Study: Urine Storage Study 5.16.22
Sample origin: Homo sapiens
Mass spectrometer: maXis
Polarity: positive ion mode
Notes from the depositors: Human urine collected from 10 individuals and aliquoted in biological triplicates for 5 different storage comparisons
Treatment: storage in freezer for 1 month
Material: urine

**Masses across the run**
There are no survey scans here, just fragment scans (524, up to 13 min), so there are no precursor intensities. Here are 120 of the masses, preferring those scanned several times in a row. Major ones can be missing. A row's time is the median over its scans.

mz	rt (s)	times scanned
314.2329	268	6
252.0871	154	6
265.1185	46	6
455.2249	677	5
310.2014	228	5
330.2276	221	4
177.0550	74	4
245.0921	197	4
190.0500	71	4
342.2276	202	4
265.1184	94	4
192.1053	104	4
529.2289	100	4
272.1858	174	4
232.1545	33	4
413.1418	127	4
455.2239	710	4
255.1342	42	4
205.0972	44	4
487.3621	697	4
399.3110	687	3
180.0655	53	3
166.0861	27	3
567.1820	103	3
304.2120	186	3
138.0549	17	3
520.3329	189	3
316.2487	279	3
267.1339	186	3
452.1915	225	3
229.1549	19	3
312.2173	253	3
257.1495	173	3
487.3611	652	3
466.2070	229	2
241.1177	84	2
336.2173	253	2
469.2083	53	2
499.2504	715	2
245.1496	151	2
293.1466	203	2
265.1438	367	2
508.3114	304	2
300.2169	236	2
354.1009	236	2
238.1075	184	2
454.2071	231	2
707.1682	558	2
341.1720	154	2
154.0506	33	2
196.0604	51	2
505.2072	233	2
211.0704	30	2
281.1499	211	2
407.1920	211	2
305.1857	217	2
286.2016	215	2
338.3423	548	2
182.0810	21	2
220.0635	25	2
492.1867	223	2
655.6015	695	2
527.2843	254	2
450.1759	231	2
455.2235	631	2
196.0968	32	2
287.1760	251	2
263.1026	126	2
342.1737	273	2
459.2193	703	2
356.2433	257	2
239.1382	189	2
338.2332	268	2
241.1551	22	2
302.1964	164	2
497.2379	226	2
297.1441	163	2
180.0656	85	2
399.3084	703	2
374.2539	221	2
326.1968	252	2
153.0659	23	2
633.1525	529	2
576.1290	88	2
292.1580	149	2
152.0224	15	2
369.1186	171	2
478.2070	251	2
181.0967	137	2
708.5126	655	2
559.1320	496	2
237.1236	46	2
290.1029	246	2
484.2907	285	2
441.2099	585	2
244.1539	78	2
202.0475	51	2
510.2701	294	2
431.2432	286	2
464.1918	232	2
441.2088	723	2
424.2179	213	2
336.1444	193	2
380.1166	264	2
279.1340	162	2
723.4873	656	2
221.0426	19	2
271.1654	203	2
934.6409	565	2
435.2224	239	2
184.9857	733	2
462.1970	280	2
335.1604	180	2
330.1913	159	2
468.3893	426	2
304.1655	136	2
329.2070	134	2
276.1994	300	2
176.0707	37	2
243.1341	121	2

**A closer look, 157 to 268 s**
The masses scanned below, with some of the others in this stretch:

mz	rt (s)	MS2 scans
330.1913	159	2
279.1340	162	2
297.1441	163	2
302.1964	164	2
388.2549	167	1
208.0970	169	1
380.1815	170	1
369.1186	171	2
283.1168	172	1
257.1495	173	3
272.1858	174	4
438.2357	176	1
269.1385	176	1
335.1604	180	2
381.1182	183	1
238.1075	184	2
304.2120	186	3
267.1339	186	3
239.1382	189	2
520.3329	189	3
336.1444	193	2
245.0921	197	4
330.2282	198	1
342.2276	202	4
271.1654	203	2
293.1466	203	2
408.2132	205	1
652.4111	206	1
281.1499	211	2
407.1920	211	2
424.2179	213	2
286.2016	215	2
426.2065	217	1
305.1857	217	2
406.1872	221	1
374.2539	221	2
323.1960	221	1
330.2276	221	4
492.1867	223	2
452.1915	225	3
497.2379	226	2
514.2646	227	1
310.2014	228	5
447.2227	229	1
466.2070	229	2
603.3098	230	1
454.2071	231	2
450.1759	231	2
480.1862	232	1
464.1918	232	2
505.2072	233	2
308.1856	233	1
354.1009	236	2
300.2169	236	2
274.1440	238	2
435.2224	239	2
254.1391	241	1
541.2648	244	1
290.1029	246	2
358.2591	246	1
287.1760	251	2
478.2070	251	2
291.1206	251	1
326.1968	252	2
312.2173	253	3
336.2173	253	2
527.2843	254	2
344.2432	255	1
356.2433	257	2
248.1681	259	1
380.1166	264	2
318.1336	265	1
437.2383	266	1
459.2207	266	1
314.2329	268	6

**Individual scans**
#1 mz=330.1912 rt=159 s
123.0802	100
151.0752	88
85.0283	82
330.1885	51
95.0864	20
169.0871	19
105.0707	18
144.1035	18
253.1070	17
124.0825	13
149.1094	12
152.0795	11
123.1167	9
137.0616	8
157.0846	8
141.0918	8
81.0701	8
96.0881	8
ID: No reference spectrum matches. Tentative formulas, best first: C16H28NO6+, score 0.56. Under C16H28NO6+: assigned product ions: 253.1070 C13H17O5+, 151.0752 C9H11O2+, 141.0918 C8H13O2+, 123.1167 C9H15+, 123.0802 C8H11O+, 105.0707 C8H9+, 95.0864 C7H11+, 85.0283 C4H5O2+, 81.0701 C6H9+.

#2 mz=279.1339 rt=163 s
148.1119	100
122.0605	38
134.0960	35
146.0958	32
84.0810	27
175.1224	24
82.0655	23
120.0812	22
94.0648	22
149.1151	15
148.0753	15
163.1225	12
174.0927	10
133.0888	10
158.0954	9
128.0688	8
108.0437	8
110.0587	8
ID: Tentative composition C14H19N2O4+. Another ion of the same compound would help confirm this. (p = 0.86).
Peak formulas, by exact mass: 175.1224 C11H15N2+ loss of C3H4O4; 163.1225 C10H15N2+ loss of C4H4O4; 158.0954 C11H12N+ loss of C3H7NO4; 148.1119 C10H14N+ loss of C4H5NO4; 148.0753 C9H10NO+ loss of C5H9NO3; 146.0958 C10H12N+ loss of C4H7NO4; 134.0960 C9H12N+ loss of C5H7NO4; 122.0605 C7H8NO+ loss of C7H11NO3; 120.0812 C8H10N+ loss of C6H9NO4; 108.0437 C6H6NO+ loss of C8H13NO3; 94.0648 C6H8N+ loss of C8H11NO4; 84.0810 C5H10N+ loss of C9H9NO4; 82.0655 C5H8N+ loss of C9H11NO4

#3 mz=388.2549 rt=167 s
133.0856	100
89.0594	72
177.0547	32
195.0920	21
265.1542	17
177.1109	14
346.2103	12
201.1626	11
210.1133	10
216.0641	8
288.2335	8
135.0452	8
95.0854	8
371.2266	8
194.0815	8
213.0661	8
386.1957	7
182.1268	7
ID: [M+NH4]+ of C16H34O9, probably Octaethylene glycol, OCCOCCOCCOCCOCCOCCOCCOCCO. (p = 0.85). Class: Organooxygen compounds. This scan alone may not settle the call.
Peak formulas, by exact mass: 371.2266 C16H35O9+ loss of NH3; 210.1133 C11H16NO3+; 194.0815 C10H12NO3+; 177.0547 C10H9O3+; 133.0856 C6H13O3+ (piece *CCOCCOCCO); 95.0854 C7H11+; 89.0594 C4H9O2+ (piece *CCOCCO)
Ranked candidates for C16H34O9 [M+NH4]+: 0.85 Octaethylene glycol, OCCOCCOCCOCCOCCOCCOCCOCCO; 0.15 none of these

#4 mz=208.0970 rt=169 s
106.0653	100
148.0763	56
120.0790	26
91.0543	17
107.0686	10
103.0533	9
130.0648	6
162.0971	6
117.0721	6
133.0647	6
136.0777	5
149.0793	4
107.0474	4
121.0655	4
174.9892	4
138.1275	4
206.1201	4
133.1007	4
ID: C11H14NO3+; most likely C11H13NO3 as [M+H]+. No structure assigned. This scan alone may not settle the call. (p = 0.80).
Peak formulas, by exact mass: 148.0763 C9H10NO+ loss of C2H4O2; 133.0647 C9H9O+ loss of C2H5NO2; 130.0648 C9H8N+ loss of C2H6O3; 121.0655 C8H9O+ loss of C3H5NO2; 106.0653 C7H8N+ loss of C4H6O3; 103.0533 C8H7+ loss of C3H7NO3; 91.0543 C7H7+ loss of C4H7NO3

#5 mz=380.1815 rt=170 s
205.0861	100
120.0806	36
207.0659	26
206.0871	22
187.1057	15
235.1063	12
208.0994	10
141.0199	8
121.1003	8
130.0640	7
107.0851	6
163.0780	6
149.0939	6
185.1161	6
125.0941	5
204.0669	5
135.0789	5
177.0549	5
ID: Tentative composition C18H26N3O6+. (p = 0.55).
Peak formulas, by exact mass: 208.0994 C14H12N2+•; 207.0659 C11H11O4+ loss of C7H15N3O2; 205.0861 C12H13O3+ loss of C6H13N3O3; 177.0549 C10H9O3+; 121.1003 C9H13+; 120.0806 C8H10N+; 107.0851 C8H11+

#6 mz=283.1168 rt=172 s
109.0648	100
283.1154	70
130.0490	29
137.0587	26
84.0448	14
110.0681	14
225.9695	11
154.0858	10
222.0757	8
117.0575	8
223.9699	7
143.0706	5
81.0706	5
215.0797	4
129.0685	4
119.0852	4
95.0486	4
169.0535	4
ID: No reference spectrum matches. Formula: undetermined. Losses from the precursor: C6H10O4 to 137.0587. Low-mass fragments fit 154.0858 C8H12NO2+, 143.0706 C7H11O3+, 109.0648 C7H9O+, 84.0448 C4H6NO+.

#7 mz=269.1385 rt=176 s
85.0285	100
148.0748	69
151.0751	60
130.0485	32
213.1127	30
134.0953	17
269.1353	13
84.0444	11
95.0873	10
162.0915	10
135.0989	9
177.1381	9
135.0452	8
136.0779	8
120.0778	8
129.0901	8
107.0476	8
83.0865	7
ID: Tentative composition C14H21O5+. (p = 0.55).
Peak formulas, by exact mass: 269.1353 C14H21O5+ (precursor); 213.1127 C11H17O4+ loss of C3H4O; 151.0751 C9H11O2+ loss of C5H10O3; 129.0901 C7H13O2+ loss of C7H8O3; 85.0285 C4H5O2+ loss of C10H16O3

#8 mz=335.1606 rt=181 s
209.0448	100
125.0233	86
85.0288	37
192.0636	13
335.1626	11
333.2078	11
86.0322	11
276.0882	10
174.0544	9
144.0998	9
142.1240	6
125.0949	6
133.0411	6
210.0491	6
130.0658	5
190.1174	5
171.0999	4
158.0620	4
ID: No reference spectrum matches. Formula: undetermined. Low-mass fragments fit 125.0233 C6H5O3+, 85.0288 C4H5O2+.

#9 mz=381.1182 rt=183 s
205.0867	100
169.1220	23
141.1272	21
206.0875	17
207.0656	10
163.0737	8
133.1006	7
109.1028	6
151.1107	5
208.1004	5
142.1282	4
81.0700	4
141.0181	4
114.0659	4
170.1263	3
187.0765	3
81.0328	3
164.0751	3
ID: Tentative composition C18H21O9+. (p = 0.83).
Peak formulas, by exact mass: 207.0656 C11H11O4+ loss of C7H10O5; 205.0867 C12H13O3+ loss of C6H8O6; 169.1220 C10H17O2+; 151.1107 C10H15O+; 133.1006 C10H13+

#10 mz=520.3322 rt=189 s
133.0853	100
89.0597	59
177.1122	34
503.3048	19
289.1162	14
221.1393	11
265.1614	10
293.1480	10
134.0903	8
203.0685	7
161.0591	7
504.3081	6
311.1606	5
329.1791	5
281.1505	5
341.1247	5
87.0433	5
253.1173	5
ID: [M+NH4]+ of C22H46O12, probably undecaethylene glycol, OCCOCCOCCOCCOCCOCCOCCOCCOCCOCCOCCO. (p = 0.90). Class: Organooxygen compounds.
Peak formulas, by exact mass: 503.3048 C22H47O12+ loss of NH3; 177.1122 C8H17O4+ (piece *CCOCCOCCOCCO); 161.0591 C10H9O2+; 133.0853 C6H13O3+ (piece *CCOCCOCCO); 89.0597 C4H9O2+ (piece *CCOCCO); 87.0433 C4H7O2+
Ranked candidates for C22H46O12 [M+NH4]+: 0.90 undecaethylene glycol, OCCOCCOCCOCCOCCOCCOCCOCCOCCOCCOCCO; 0.10 none of these

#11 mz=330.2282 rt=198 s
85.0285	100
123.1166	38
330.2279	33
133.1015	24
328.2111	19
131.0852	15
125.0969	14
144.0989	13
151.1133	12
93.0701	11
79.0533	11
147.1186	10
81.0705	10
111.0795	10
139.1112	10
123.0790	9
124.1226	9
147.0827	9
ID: Composition C17H32NO5+; not identified further. (p = 0.95). Class: Fatty Acyls. This scan alone may not settle the call.
Peak formulas, by exact mass: 330.2279 C17H32NO5+ (precursor); 139.1112 C9H15O+ loss of C8H17NO4; 133.1015 C10H13+; 131.0852 C10H11+; 125.0969 C8H13O+; 123.1166 C9H15+; 111.0795 C7H11O+; 93.0701 C7H9+; 85.0285 C4H5O2+; 81.0705 C6H9+; 79.0533 C6H7+

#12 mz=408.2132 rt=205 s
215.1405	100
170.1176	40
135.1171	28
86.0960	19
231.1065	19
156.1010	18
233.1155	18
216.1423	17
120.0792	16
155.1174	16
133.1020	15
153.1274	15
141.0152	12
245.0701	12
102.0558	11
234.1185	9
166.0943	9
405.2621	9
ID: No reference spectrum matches. Formula: undetermined. Low-mass fragments fit 170.1176 C9H16NO2+, 155.1174 C8H15N2O+, 153.1274 C10H17O+, 135.1171 C10H15+, 86.0960 C5H12N+. Commonly read as 86.0960 (leucine or isoleucine immonium), though other structures fit.

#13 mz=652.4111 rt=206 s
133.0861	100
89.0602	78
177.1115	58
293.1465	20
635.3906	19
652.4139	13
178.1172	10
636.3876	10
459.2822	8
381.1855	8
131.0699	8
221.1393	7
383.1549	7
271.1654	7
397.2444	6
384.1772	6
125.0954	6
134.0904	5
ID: [M+NH4]+ of C28H58O15, probably HO-PEG14-OH, OCCOCCOCCOCCOCCOCCOCCOCCOCCOCCOCCOCCOCCOCCO. (p = 0.83). Class: Organooxygen compounds.
Peak formulas, by exact mass: 652.4139 C28H62NO15+ (precursor); 177.1115 C8H17O4+ (piece *CCOCCOCCOCCO); 133.0861 C6H13O3+ (piece *CCOCCOCCO); 131.0699 C6H11O3+; 125.0954 C8H13O+; 89.0602 C4H9O2+ (piece *CCOCCO)
Ranked candidates for C28H58O15 [M+NH4]+: 0.83 HO-PEG14-OH, OCCOCCOCCOCCOCCOCCOCCOCCOCCOCCOCCOCCOCCOCCO; 0.17 none of these

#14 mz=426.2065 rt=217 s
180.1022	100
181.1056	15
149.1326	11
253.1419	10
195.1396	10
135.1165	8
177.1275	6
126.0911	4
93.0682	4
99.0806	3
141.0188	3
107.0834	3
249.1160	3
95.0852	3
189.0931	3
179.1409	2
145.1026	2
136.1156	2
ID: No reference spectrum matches. Formula: undetermined. Low-mass fragments fit 149.1326 C11H17+, 135.1165 C10H15+.

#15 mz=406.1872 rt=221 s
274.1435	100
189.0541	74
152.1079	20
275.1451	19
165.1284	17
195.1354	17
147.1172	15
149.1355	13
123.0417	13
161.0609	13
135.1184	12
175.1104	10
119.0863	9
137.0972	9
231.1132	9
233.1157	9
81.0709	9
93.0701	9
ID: C21H28NO7+; most likely C21H27NO7 as [M+H]+. No structure assigned. This scan alone may not settle the call. (p = 0.77).
Peak formulas, by exact mass: 274.1435 C16H20NO3+ loss of C5H8O4; 189.0541 C11H9O3+; 152.1079 C9H14NO+; 147.1172 C11H15+; 119.0863 C9H11+; 93.0701 C7H9+
Ranked candidates for C21H27NO7 [M+H]+: 0.06 O=C(C=CC=Cc1ccc(OC2OCC(O)C(O)C2O)c(O)c1)N1CCCCC1 (in silico); 0.06 O=C(C=CC=Cc1ccc(O)c(OC2OCC(O)C(O)C2O)c1)N1CCCCC1 (in silico); 0.88 none of these

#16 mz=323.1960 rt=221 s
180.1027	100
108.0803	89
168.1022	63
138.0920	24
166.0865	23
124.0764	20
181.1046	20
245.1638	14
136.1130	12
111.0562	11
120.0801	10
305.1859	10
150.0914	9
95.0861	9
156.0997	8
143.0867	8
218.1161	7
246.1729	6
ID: Tentative composition C17H27N2O4+. (p = 0.64).
Peak formulas, by exact mass: 305.1859 C17H25N2O3+ loss of H2O; 245.1638 C15H21N2O+ loss of C2H6O3; 180.1027 C10H14NO2+ loss of C7H13NO2; 168.1022 C9H14NO2+ loss of C8H13NO2; 166.0865 C9H12NO2+ loss of C8H15NO2; 150.0914 C9H12NO+ loss of C8H15NO3; 138.0920 C8H12NO+ loss of C9H15NO3; 136.1130 C9H14N+ loss of C8H13NO4; 124.0764 C7H10NO+ loss of C10H17NO3; 120.0801 C8H10N+; 111.0562 C5H7N2O+; 108.0803 C7H10N+; 95.0861 C7H11+

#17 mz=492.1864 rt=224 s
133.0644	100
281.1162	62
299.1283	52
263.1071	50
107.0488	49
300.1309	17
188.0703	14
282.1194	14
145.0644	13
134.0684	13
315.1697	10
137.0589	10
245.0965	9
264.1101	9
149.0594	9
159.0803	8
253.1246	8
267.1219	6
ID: Tentatively Enterolactone 3''-glucuronide, O=C1OCC(Cc2cccc(OC3OC(C(=O)O)C(O)C(O)C3O)c2)C1Cc1cccc(O)c1 or a related isomer (C24H26O10, [M+NH4]+). (p = 0.51). Class: Lignan glycosides.
Peak formulas, by exact mass: 299.1283 C18H19O4+ loss of C6H11NO6; 281.1162 C18H17O3+; 267.1219 C14H19O5+; 263.1071 C18H15O2+; 245.0965 C18H13O+; 188.0703 C11H10NO2+; 159.0803 C11H11O+; 149.0594 C9H9O2+; 145.0644 C10H9O+; 137.0589 C8H9O2+; 133.0644 C9H9O+; 107.0488 C7H7O+
Ranked candidates for C24H26O10 [M+NH4]+: 0.26 Enterolactone 3''-glucuronide, O=C1OCC(Cc2cccc(OC3OC(C(=O)O)C(O)C(O)C3O)c2)C1Cc1cccc(O)c1; 0.24 Enterolactone 3'-glucuronide, O=C1OCC(Cc2cccc(O)c2)C1Cc1cccc(OC2OC(C(=O)O)C(O)C(O)C2O)c1; 0.50 none of these

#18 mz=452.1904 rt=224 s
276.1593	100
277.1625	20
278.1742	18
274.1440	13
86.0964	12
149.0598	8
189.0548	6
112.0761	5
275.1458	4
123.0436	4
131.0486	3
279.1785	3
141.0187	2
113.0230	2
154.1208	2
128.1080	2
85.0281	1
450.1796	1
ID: C22H30NO9+; most likely C22H29NO9 as [M+H]+. No structure assigned. (p = 0.73). Class: Organooxygen compounds.
Peak formulas, by exact mass: 278.1742 C16H24NO3+ loss of C6H6O6; 276.1593 C16H22NO3+ loss of C6H8O6; 274.1440 C16H20NO3+ loss of C6H10O6; 189.0548 C11H9O3+; 149.0598 C9H9O2+; 112.0761 C6H10NO+; 86.0964 C5H12N+

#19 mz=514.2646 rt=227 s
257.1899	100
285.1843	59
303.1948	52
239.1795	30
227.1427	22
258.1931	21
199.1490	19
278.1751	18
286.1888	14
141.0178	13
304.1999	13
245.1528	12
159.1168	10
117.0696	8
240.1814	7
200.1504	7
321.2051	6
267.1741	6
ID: Tentative composition C25H40NO10+. Another ion of the same compound would help confirm this. (p = 0.86).
Peak formulas, by exact mass: 321.2051 C19H29O4+ loss of C6H11NO6; 303.1948 C19H27O3+; 285.1843 C19H25O2+; 278.1751 C16H24NO3+; 267.1741 C19H23O+; 257.1899 C18H25O+; 245.1528 C16H21O2+; 239.1795 C18H23+; 227.1427 C16H19O+; 159.1168 C12H15+; 141.0178 C6H5O4+; 117.0696 C9H9+

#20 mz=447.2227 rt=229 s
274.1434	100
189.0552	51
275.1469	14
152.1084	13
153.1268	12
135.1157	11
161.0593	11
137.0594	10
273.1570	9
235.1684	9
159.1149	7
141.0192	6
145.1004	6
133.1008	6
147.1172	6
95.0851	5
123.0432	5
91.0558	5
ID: Composition C21H35O10+; not identified further. This scan alone may not settle the call.

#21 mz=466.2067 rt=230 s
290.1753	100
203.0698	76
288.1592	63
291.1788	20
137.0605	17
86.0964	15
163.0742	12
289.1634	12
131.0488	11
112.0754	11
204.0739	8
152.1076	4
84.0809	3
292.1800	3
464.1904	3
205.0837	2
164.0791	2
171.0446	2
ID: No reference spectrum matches. Formula: undetermined. Losses from the precursor: C6H8O6 to 290.1753. Low-mass fragments fit 112.0754 C6H10NO+, 86.0964 C5H12N+. Commonly read as 86.0964 (leucine or isoleucine immonium), though other structures fit.

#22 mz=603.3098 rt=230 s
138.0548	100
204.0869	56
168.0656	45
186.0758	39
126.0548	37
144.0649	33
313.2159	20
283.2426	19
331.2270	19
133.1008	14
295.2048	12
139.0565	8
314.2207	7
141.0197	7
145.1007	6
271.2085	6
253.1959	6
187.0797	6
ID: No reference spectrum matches. Formula: undetermined. Low-mass fragments fit 168.0656 C8H10NO3+, 145.1007 C11H13+, 144.0649 C6H10NO3+, 138.0548 C7H8NO2+, 133.1008 C10H13+, 126.0548 C6H8NO2+.

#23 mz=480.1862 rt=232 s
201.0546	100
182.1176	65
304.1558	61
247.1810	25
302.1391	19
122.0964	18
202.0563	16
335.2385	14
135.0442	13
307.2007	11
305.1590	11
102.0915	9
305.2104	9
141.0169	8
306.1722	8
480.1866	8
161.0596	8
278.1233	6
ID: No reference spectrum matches. Formula: undetermined. Low-mass fragments fit 122.0964 C8H12N+, 102.0915 C5H12NO+.

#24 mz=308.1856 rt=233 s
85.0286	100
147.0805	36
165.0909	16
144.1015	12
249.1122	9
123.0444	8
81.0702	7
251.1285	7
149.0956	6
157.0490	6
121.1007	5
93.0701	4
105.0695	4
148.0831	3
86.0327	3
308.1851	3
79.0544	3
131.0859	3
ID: Tentatively the lipid CAR 10:4 (C17H25NO4, [M+H]+). (p = 0.52).
Peak formulas, by exact mass: 308.1851 C17H26NO4+ (precursor); 251.1285 C14H19O4+ loss of C3H7N; 249.1122 C14H17O4+ loss of C3H9N; 165.0909 C10H13O2+ loss of C7H13NO2; 157.0490 C7H9O4+ loss of C10H17N; 149.0956 C10H13O+ loss of C7H13NO3; 147.0805 C10H11O+ loss of C7H15NO3; 144.1015 C7H14NO2+ loss of C10H12O2; 123.0444 C7H7O2+ loss of C10H19NO2; 121.1007 C9H13+ loss of C8H13NO4; 105.0695 C8H9+; 93.0701 C7H9+; 85.0286 C4H5O2+; 81.0702 C6H9+

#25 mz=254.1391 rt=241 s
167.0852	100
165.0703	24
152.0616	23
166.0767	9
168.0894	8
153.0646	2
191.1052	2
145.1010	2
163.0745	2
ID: Composition C13H20NO4+; not identified further.

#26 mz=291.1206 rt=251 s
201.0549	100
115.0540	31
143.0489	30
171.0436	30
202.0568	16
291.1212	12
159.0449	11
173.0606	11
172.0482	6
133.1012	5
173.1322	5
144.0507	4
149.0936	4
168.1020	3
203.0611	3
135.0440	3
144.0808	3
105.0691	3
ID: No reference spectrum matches. Formula: undetermined. Low-mass fragments fit 133.1012 C10H13+, 115.0540 C9H7+.

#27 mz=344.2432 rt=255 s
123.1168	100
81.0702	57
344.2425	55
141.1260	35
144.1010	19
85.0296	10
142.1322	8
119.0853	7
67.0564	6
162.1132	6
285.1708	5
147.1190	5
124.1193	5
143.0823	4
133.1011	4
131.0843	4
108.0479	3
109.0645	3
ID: C18H34NO5+; most likely C18H33NO5 as [M+H]+. No structure assigned. This scan alone may not settle the call. (p = 0.71).
Peak formulas, by exact mass: 344.2425 C18H34NO5+ (precursor); 162.1132 C7H16NO3+ loss of C11H18O2; 144.1010 C7H14NO2+; 133.1011 C10H13+; 123.1168 C9H15+; 119.0853 C9H11+; 81.0702 C6H9+

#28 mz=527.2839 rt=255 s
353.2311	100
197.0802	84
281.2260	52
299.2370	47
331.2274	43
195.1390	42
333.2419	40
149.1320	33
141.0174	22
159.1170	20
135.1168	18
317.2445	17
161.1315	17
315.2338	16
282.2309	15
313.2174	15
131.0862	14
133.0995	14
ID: C27H43O10+; most likely C27H42O10 as [M+H]+. No structure assigned. (p = 0.82). Class: Steroids and steroid derivatives. This scan alone may not settle the call.
Peak formulas, by exact mass: 353.2311 C20H33O5+ loss of C7H10O5; 333.2419 C21H33O3+ loss of C6H10O7; 331.2274 C21H31O3+ loss of C6H12O7; 299.2370 C21H31O+; 281.2260 C21H29+; 197.0802 C10H13O4+; 161.1315 C12H17+; 159.1170 C12H15+; 149.1320 C11H17+; 141.0174 C6H5O4+; 135.1168 C10H15+; 131.0862 C10H11+
Ranked candidates for C27H42O10 [M+H]+: 0.16 CC12CC(=O)C3C(CCC4CC(OC5OC(C(=O)O)C(O)C(O)C5O)CCC43C)C1CCC2C(O)CO; 0.03 CC12CCC(O)CC1CCC1C2CCC2(C)C1CCC2(O)C(=O)COC1OC(C(=O)O)C(O)C(O)C1O; 0.81 none of these

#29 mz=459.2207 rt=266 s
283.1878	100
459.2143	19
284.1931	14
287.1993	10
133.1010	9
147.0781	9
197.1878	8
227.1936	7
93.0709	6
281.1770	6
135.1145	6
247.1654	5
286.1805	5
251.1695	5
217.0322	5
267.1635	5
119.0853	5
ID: C20H36NaO10+; most likely C20H36O10 as [M+Na]+. No structure assigned. (p = 0.76).
Peak formulas, by exact mass: 283.1878 C14H28NaO4+ loss of C6H8O6; 217.0322 C6H10NaO7+; 147.0781 C8H12NaO+; 133.1010 C10H13+; 119.0853 C9H11+

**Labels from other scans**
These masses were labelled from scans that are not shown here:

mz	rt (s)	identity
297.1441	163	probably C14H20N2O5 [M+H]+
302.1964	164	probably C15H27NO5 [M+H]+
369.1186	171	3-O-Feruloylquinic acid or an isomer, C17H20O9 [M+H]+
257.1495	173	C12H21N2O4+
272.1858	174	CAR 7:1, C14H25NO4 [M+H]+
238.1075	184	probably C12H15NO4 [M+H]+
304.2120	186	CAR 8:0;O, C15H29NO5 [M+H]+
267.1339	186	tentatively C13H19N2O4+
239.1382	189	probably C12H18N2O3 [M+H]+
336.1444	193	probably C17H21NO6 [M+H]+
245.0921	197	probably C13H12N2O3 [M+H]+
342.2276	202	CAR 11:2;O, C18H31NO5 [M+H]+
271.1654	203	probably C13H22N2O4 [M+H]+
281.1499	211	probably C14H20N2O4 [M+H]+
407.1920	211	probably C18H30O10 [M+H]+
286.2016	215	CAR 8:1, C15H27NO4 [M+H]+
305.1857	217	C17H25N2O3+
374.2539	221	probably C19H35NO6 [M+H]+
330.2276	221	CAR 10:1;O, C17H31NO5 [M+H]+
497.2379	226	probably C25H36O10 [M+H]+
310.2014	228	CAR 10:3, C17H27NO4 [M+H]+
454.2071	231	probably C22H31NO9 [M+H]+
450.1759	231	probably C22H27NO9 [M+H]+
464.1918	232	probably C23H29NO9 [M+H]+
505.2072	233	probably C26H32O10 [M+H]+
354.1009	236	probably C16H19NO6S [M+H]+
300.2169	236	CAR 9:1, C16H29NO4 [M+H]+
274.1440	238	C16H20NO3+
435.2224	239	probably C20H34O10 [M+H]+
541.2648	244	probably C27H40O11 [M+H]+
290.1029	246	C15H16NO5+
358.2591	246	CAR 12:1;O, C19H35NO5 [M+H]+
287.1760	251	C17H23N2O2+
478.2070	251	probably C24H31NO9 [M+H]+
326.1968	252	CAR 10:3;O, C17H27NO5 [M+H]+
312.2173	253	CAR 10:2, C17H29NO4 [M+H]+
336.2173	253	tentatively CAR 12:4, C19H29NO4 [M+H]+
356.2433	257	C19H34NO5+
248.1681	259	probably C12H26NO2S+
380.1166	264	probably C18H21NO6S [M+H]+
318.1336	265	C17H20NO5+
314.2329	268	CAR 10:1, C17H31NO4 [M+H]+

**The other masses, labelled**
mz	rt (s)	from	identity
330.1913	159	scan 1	unknown
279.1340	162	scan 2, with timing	probably [M+H-H2O]+ of the molecule that gives 297.1441 (C14H20N2O5)
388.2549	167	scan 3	likely Octaethylene glycol, C16H34O9 [M+NH4]+, usually a lab contaminant
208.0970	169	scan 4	probably C11H13NO3 [M+H]+
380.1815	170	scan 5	tentatively C18H26N3O6+
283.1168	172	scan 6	unknown
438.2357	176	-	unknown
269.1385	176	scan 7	tentatively C14H21O5+
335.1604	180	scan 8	unknown
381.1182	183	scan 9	tentatively C18H21O9+
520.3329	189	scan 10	likely undecaethylene glycol, C22H46O12 [M+NH4]+, usually a lab contaminant
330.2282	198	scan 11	probably C17H32NO5+
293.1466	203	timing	probably [M+Na]+ of the molecule that gives 271.1654 (C13H22N2O4)
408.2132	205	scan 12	unknown
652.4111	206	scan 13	likely HO-PEG14-OH, C28H58O15 [M+NH4]+, usually a lab contaminant
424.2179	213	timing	probably [M+NH4]+ of the molecule that gives 407.1920 (C18H30O10)
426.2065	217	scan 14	unknown
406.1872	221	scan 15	probably C21H27NO7 [M+H]+
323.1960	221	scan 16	tentatively C17H27N2O4+
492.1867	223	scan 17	tentatively Enterolactone 3''-glucuronide or an isomer, C24H26O10 [M+NH4]+
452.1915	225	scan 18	probably C22H29NO9 [M+H]+
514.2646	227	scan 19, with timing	probably [M+NH4]+ of the molecule that gives 497.2379 (C25H36O10)
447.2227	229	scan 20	probably C21H35O10+
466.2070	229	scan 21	unknown
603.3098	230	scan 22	unknown
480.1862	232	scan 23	unknown
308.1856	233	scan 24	tentatively CAR 10:4, C17H25NO4 [M+H]+
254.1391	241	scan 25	probably C13H20NO4+
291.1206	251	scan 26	unknown
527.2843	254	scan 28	probably C27H42O10 [M+H]+
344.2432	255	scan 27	probably C18H33NO5 [M+H]+
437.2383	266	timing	probably [M+H]+ of the molecule that gives 459.2207 (C20H36O10)
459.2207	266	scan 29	probably C20H36O10 [M+Na]+

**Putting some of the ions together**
- At 163 s, 2 masses probably come from one molecule, C14H20N2O5: 297.1441 [M+H]+ and 279.1340 [M+H-H2O]+.
- At 203 s, 2 masses probably come from one molecule, C13H22N2O4: 271.1654 [M+H]+ and 293.1466 [M+Na]+.
- At 211 s, 2 masses probably come from one molecule, C18H30O10: 407.1920 [M+H]+ and 424.2179 [M+NH4]+.
- At 226 s, 2 masses probably come from one molecule, C25H36O10: 497.2379 [M+H]+ and 514.2646 [M+NH4]+.
- At 266 s, 2 masses probably come from one molecule, C20H36O10: 459.2207 [M+Na]+ and 437.2383 [M+H]+.